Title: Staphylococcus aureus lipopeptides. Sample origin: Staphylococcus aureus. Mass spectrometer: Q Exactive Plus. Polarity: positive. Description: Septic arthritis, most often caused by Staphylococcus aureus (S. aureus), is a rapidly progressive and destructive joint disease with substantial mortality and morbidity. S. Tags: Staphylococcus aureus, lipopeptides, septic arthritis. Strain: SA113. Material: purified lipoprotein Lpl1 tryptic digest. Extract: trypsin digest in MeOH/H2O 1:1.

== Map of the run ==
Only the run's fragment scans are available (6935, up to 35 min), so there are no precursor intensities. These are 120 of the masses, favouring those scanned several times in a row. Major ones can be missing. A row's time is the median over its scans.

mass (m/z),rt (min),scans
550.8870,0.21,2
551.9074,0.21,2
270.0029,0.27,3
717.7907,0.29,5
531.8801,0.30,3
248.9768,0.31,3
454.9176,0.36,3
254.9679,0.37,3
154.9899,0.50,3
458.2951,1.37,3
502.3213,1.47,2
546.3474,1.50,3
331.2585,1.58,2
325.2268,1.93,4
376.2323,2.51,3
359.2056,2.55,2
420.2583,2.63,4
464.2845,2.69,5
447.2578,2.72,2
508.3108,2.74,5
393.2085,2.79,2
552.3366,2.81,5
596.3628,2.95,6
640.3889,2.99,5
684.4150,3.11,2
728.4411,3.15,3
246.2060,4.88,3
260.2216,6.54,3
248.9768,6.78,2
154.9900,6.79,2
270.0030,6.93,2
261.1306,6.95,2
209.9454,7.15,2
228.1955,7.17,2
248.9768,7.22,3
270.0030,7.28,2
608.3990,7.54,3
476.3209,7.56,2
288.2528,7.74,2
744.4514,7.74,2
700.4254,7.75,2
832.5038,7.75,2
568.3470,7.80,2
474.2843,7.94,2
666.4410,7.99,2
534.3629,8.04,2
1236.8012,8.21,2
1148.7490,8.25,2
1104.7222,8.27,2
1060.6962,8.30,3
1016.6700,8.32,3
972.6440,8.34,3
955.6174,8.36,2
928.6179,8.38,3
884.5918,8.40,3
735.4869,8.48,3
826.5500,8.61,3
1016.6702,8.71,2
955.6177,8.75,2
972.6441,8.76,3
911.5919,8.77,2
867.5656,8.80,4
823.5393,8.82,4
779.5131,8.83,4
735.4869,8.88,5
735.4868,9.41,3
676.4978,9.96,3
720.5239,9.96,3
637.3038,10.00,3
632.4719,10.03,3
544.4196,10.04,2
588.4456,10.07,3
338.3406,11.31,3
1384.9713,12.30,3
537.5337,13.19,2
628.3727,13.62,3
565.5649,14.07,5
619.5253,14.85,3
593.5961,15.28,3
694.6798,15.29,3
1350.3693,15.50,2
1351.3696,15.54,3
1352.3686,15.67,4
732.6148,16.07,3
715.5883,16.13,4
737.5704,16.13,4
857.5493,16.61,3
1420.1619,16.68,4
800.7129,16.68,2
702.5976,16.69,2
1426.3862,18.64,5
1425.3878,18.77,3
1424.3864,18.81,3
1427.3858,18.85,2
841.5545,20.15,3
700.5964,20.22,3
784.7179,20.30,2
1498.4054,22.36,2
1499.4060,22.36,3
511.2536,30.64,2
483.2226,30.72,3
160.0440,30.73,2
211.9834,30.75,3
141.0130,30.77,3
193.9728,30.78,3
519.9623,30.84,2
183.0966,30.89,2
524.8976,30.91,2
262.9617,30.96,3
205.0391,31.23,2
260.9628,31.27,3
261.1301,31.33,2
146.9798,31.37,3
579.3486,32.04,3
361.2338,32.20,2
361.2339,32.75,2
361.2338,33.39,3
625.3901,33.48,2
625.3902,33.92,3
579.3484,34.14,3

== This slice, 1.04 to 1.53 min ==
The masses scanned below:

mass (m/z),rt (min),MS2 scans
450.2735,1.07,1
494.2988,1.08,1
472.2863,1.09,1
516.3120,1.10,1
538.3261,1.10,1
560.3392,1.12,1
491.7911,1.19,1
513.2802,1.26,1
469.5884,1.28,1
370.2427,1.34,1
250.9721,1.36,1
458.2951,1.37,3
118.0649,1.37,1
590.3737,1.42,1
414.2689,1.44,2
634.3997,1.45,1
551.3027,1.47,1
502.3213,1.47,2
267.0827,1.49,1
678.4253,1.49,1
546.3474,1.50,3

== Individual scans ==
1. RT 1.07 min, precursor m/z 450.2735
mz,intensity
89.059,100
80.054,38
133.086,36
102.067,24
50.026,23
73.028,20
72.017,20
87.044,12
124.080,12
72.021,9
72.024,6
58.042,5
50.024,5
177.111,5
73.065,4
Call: Small ions: 133.086 C6H13O3+, 89.059 C4H9O2+, 87.044 C4H7O2+, 73.028 C3H5O2+. Often a marker: 133.086 (polyethylene glycol unit), 89.059 (polyethylene glycol unit); isomers are possible.

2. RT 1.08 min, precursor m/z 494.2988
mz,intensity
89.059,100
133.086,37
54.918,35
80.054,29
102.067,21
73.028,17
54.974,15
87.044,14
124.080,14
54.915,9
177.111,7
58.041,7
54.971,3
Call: Small ions: 133.086 C6H13O3+, 89.059 C4H9O2+, 87.044 C4H7O2+, 73.028 C3H5O2+. Often a marker: 133.086 (polyethylene glycol unit), 89.059 (polyethylene glycol unit); isomers are possible.

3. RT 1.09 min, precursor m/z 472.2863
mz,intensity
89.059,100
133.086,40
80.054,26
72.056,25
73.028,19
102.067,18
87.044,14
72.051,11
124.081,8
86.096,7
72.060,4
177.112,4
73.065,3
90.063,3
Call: Small ions: 133.086 C6H13O3+, 89.059 C4H9O2+, 87.044 C4H7O2+, 86.096 C5H12N+, 73.028 C3H5O2+. Often a marker: 133.086 (polyethylene glycol unit), 89.059 (polyethylene glycol unit); isomers are possible.

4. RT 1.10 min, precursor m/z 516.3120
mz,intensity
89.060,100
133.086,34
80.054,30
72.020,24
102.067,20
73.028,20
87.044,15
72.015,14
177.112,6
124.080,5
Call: Small ions: 133.086 C6H13O3+, 89.060 C4H9O2+, 87.044 C4H7O2+, 73.028 C3H5O2+. Often a marker: 133.086 (polyethylene glycol unit), 89.060 (polyethylene glycol unit); isomers are possible.

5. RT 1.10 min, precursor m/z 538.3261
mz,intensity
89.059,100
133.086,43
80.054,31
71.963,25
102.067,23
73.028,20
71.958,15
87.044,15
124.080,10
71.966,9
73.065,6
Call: Small ions: 133.086 C6H13O3+, 89.059 C4H9O2+, 87.044 C4H7O2+, 73.065 C4H9O+, 73.028 C3H5O2+. Often a marker: 133.086 (polyethylene glycol unit), 89.059 (polyethylene glycol unit); isomers are possible.

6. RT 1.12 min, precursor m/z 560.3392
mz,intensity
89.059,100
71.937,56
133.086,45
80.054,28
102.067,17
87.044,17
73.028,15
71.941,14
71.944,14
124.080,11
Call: Small ions: 133.086 C6H13O3+, 89.059 C4H9O2+, 87.044 C4H7O2+, 73.028 C3H5O2+. Often a marker: 133.086 (polyethylene glycol unit), 89.059 (polyethylene glycol unit); isomers are possible.

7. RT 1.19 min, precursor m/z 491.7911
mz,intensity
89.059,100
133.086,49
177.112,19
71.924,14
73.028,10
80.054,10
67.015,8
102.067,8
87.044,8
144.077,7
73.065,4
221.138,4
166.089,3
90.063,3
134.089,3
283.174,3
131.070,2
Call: Small ions: 144.077 C5H10N3O2+, 133.086 C6H13O3+, 89.059 C4H9O2+, 87.044 C4H7O2+, 73.028 C3H5O2+. Often a marker: 133.086 (polyethylene glycol unit), 89.059 (polyethylene glycol unit); isomers are possible.

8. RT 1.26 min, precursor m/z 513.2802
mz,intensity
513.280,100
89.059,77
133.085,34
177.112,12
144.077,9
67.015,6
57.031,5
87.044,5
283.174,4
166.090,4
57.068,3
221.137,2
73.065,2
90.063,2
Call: Small ions: 144.077 C5H10N3O2+, 133.085 C6H13O3+, 89.059 C4H9O2+, 87.044 C4H7O2+. Often a marker: 133.085 (polyethylene glycol unit), 89.059 (polyethylene glycol unit); isomers are possible. Ranked ion formulas (unconfirmed): C28H42NaO7+ 0.19.

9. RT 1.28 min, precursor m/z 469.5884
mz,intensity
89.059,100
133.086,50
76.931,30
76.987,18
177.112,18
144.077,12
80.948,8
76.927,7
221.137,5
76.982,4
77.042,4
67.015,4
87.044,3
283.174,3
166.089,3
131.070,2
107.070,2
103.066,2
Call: Small ions: 144.077 C5H10N3O2+, 133.086 C6H13O3+, 89.059 C4H9O2+. Often a marker: 133.086 (polyethylene glycol unit), 89.059 (polyethylene glycol unit); isomers are possible.

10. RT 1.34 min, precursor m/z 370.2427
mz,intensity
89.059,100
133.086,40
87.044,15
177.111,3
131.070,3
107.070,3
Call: Likely formula C16H32O8 ([M+NH4]+, ion C16H36NO8+). Estimated probability 0.89.
Fragment ions:
87.044: C4H7O2+
89.059: C4H9O2+
133.086: C6H13O3+
Chance of each structure:
1,4,7,10,13,16,19,22-octaoxacyclotetracosane, C1COCCOCCOCCOCCOCCOCCOCCO1 as [M+NH4]+ (0.35)
NCCOCCOCCOCCOCCOCCOCCOCCO as [M+H]+ (0.04)
not listed (0.61)

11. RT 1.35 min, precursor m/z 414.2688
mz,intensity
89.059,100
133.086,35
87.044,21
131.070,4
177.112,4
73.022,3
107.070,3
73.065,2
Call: Composition C18H40NO9+; not identified further. Estimated probability 0.99.
Fragment ions:
87.044: C4H7O2+
89.059: C4H9O2+
131.070: C6H11O3+
133.086: C6H13O3+
177.112: C8H17O4+
Chance of each structure:
C=COCCOCCOCCOCCOCCOCCOCCOCCO as [M+NH4]+ (0.45)
NCCOCCOCCOCCOCCOCCOCCOCCOCCO as [M+H]+ (0.21)
CCCC(=O)OCCOCCOCCOCCOCCOCCOCCO as [M+NH4]+ (0.04)
not listed (0.30)

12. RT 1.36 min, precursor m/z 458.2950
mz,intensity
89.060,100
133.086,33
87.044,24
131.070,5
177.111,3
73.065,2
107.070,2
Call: Likely formula C20H40O10 ([M+NH4]+, ion C20H44NO10+). Estimated probability 0.92. Likely class: Organooxygen compounds.
Fragment ions:
87.044: C4H7O2+
89.060: C4H9O2+
131.070: C6H11O3+
133.086: C6H13O3+
Chance of each structure:
1,4,7,10,13,16,19,22,25,28-decaoxacyclotriacontane, C1COCCOCCOCCOCCOCCOCCOCCOCCOCCO1 as [M+NH4]+ (0.15)
NCCOCCOCCOCCOCCOCCOCCOCCOCCOCCO as [M+H]+ (0.11)
C=COCCOCCOCCOCCOCCOCCOCCOCCOCCO as [M+NH4]+ (in silico) (0.08)
not listed (0.66)

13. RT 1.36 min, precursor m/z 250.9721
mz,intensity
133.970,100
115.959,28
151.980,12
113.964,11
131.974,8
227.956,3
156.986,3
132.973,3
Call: Reads as inorganic or metal-containing ion. Estimated probability 0.80.

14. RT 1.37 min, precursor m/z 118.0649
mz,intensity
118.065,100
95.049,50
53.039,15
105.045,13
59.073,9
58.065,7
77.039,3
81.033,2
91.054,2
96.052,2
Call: Ion formula probably C8H8N+.

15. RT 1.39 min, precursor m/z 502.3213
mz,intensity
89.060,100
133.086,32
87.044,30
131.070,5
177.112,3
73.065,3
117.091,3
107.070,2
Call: Composition C22H48NO11+; not identified further. Estimated probability 1.00.
Fragment ions:
87.044: C4H7O2+
89.060: C4H9O2+
131.070: C6H11O3+
133.086: C6H13O3+
Chance of each structure:
NCCOCCOCCOCCOCCOCCOCCOCCOCCOCCOCCO as [M+H]+ (0.14)
C=COCCOCCOCCOCCOCCOCCOCCOCCOCCOCCO as [M+NH4]+ (0.14)
1,4,7,10,13,16,19,22,25,28,31-undecaoxacyclotritriacontane, C1COCCOCCOCCOCCOCCOCCOCCOCCOCCOCCO1 as [M+NH4]+ (0.06)
CC(C)(C)OC(=O)COCCOCCOCCOCCOCCOCCOCCOCCO as [M+NH4]+ (0.03)
not listed (0.63)

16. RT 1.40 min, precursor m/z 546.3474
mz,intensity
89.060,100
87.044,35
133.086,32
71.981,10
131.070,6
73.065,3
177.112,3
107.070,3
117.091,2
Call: Likely formula C24H48O12 ([M+NH4]+, ion C24H52NO12+). Estimated probability 0.87.
Fragment ions:
87.044: C4H7O2+
89.060: C4H9O2+
131.070: C6H11O3+
133.086: C6H13O3+
Chance of each structure:
C=COCCOCCOCCOCCOCCOCCOCCOCCOCCOCCOCCO as [M+NH4]+ (0.32)
C1COCCOCCOCCOCCOCCOCCOCCOCCOCCOCCOCCO1 as [M+NH4]+ (0.07)
NCCOCCOCCOCCOCCOCCOCCOCCOCCOCCOCCOCCO as [M+H]+ (0.05)
C=CCOCC(O)COCCOCCOCCOCCOCCOCCOCCOCCOCCO as [M+NH4]+ (in silico) (0.03)
not listed (0.53)

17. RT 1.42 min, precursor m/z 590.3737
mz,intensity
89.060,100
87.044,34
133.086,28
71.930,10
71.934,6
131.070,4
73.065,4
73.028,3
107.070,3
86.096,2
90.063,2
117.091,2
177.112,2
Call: Likely formula C26H52O13 ([M+NH4]+, ion C26H56NO13+). Estimated probability 0.94.
Fragment ions:
73.065: C4H9O+
87.044: C4H7O2+
89.060: C4H9O2+
131.070: C6H11O3+
133.086: C6H13O3+
Chance of each structure:
CC(C)(C)OC(=O)COCCOCCOCCOCCOCCOCCOCCOCCOCCOCCO as [M+NH4]+ (0.19)
NCCOCCOCCOCCOCCOCCOCCOCCOCCOCCOCCOCCOCCO as [M+H]+ (0.07)
CCOCCOCCOCCOCCOCCOCCOCCOCCOCCOCCOCCC(=O)OC as [M+NH4]+ (0.05)
OCCOCCOCCOCCOCCOCCNCCOCCOCCOCCOCCOCCOCCO as [M+H]+ (0.04)
C1COCCOCCOCCOCCOCCOCCOCCOCCOCCOCCOCCOCCO1 as [M+NH4]+ (0.04)
not listed (0.61)

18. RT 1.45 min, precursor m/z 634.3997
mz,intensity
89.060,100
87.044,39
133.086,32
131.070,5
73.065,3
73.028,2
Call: Likely formula C28H56O14 ([M+NH4]+, ion C28H60NO14+). Estimated probability 0.97.
Fragment ions:
87.044: C4H7O2+
89.060: C4H9O2+
131.070: C6H11O3+
133.086: C6H13O3+
Chance of each structure for C28H56O14 [M+NH4]+:
CCOCCOCCOCCOCCOCCOCCOCCOCCOCCOCCOCCOCCOC(C)=O (0.34)
CC(C)(C)OC(=O)COCCOCCOCCOCCOCCOCCOCCOCCOCCOCCOCCO (0.32)
not listed (0.34)

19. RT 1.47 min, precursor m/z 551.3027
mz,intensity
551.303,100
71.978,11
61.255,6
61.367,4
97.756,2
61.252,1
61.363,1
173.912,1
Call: Elutes with scan 16, and the two masses fit one molecule, C24H48O12, as [M+NH4]+ there and [M+Na]+ here. The ion is then C24H48NaO12+.

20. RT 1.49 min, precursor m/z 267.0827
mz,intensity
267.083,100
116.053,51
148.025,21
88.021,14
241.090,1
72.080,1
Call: Ranked ion formulas (unconfirmed): C9H19N2O3S2+ 0.47.

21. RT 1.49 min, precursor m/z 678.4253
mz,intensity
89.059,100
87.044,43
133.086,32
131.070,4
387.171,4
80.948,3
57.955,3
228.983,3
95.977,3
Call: Likely formula C30H60O15 ([M+NH4]+, ion C30H64NO15+). Estimated probability 0.76.
Fragment ions:
87.044: C4H7O2+
89.059: C4H9O2+
131.070: C6H11O3+
133.086: C6H13O3+
Chance of each structure:
C=COCCOCCOCCOCCOCCOCCOCCOCCOCCOCCOCCOCCOCCOCCO as [M+NH4]+ (0.17)
CCOCCOCCOCCOCCOCCOCCOCCOCCOCCOCCOCCOCCOCCOC(C)=O as [M+NH4]+ (in silico) (0.11)
NCCOCCOCCOCCOCCOCCOCCOCCOCCOCCOCCOCCOCCOCCOCCO as [M+H]+ (0.08)
CC(C)(C)OC(=O)COCCOCCOCCOCCOCCOCCOCCOCCOCCOCCOCCOCCO as [M+NH4]+ (0.03)
not listed (0.61)

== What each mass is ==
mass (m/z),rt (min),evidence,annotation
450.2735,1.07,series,"likely a PEG-type polymer or detergent, one of a series 44.026 Da apart in neutral mass"
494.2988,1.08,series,"likely a PEG-type polymer or detergent, one of a series 44.026 Da apart in neutral mass"
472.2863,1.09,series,"likely a PEG-type polymer or detergent, one of a series 44.026 Da apart in neutral mass"
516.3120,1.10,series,"likely a PEG-type polymer or detergent, one of a series 44.026 Da apart in neutral mass"
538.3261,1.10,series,"likely a PEG-type polymer or detergent, one of a series 44.026 Da apart in neutral mass"
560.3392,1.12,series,"likely a PEG-type polymer or detergent, one of a series 44.026 Da apart in neutral mass"
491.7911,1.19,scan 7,unknown
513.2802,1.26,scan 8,unknown
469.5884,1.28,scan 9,unknown
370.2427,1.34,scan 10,"probably C16H32O8 [M+NH4]+, in a PEG-type series, so probably a contaminant"
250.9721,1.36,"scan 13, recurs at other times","probably an inorganic or metal-containing ion (perhaps background, or a peak's tail)"
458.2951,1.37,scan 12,"probably C20H40O10 [M+NH4]+, in a PEG-type series, so probably a contaminant"
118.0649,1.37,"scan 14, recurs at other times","tentatively C8H8N+ (perhaps background, or a peak's tail)"
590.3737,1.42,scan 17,"probably C26H52O13 [M+NH4]+, in a PEG-type series, so probably a contaminant"
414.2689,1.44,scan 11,"C18H40NO9+, in a PEG-type series, so probably a contaminant"
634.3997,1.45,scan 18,"probably C28H56O14 [M+NH4]+, in a PEG-type series, so probably a contaminant"
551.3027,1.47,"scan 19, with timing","probably [M+Na]+ of the molecule that gives 546.3474 (C24H48O12), in a PEG-type series, so probably a contaminant"
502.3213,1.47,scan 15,"C22H48NO11+, in a PEG-type series, so probably a contaminant"
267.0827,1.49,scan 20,unknown
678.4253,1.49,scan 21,"probably C30H60O15 [M+NH4]+, in a PEG-type series, so probably a contaminant"
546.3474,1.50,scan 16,"probably C24H48O12 [M+NH4]+, in a PEG-type series, so probably a contaminant"

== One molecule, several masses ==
- At 1.50 min, 2 masses probably come from one molecule, C24H48O12, in a PEG-type series, so probably a contaminant: 546.3474 [M+NH4]+ and 551.3027 [M+Na]+.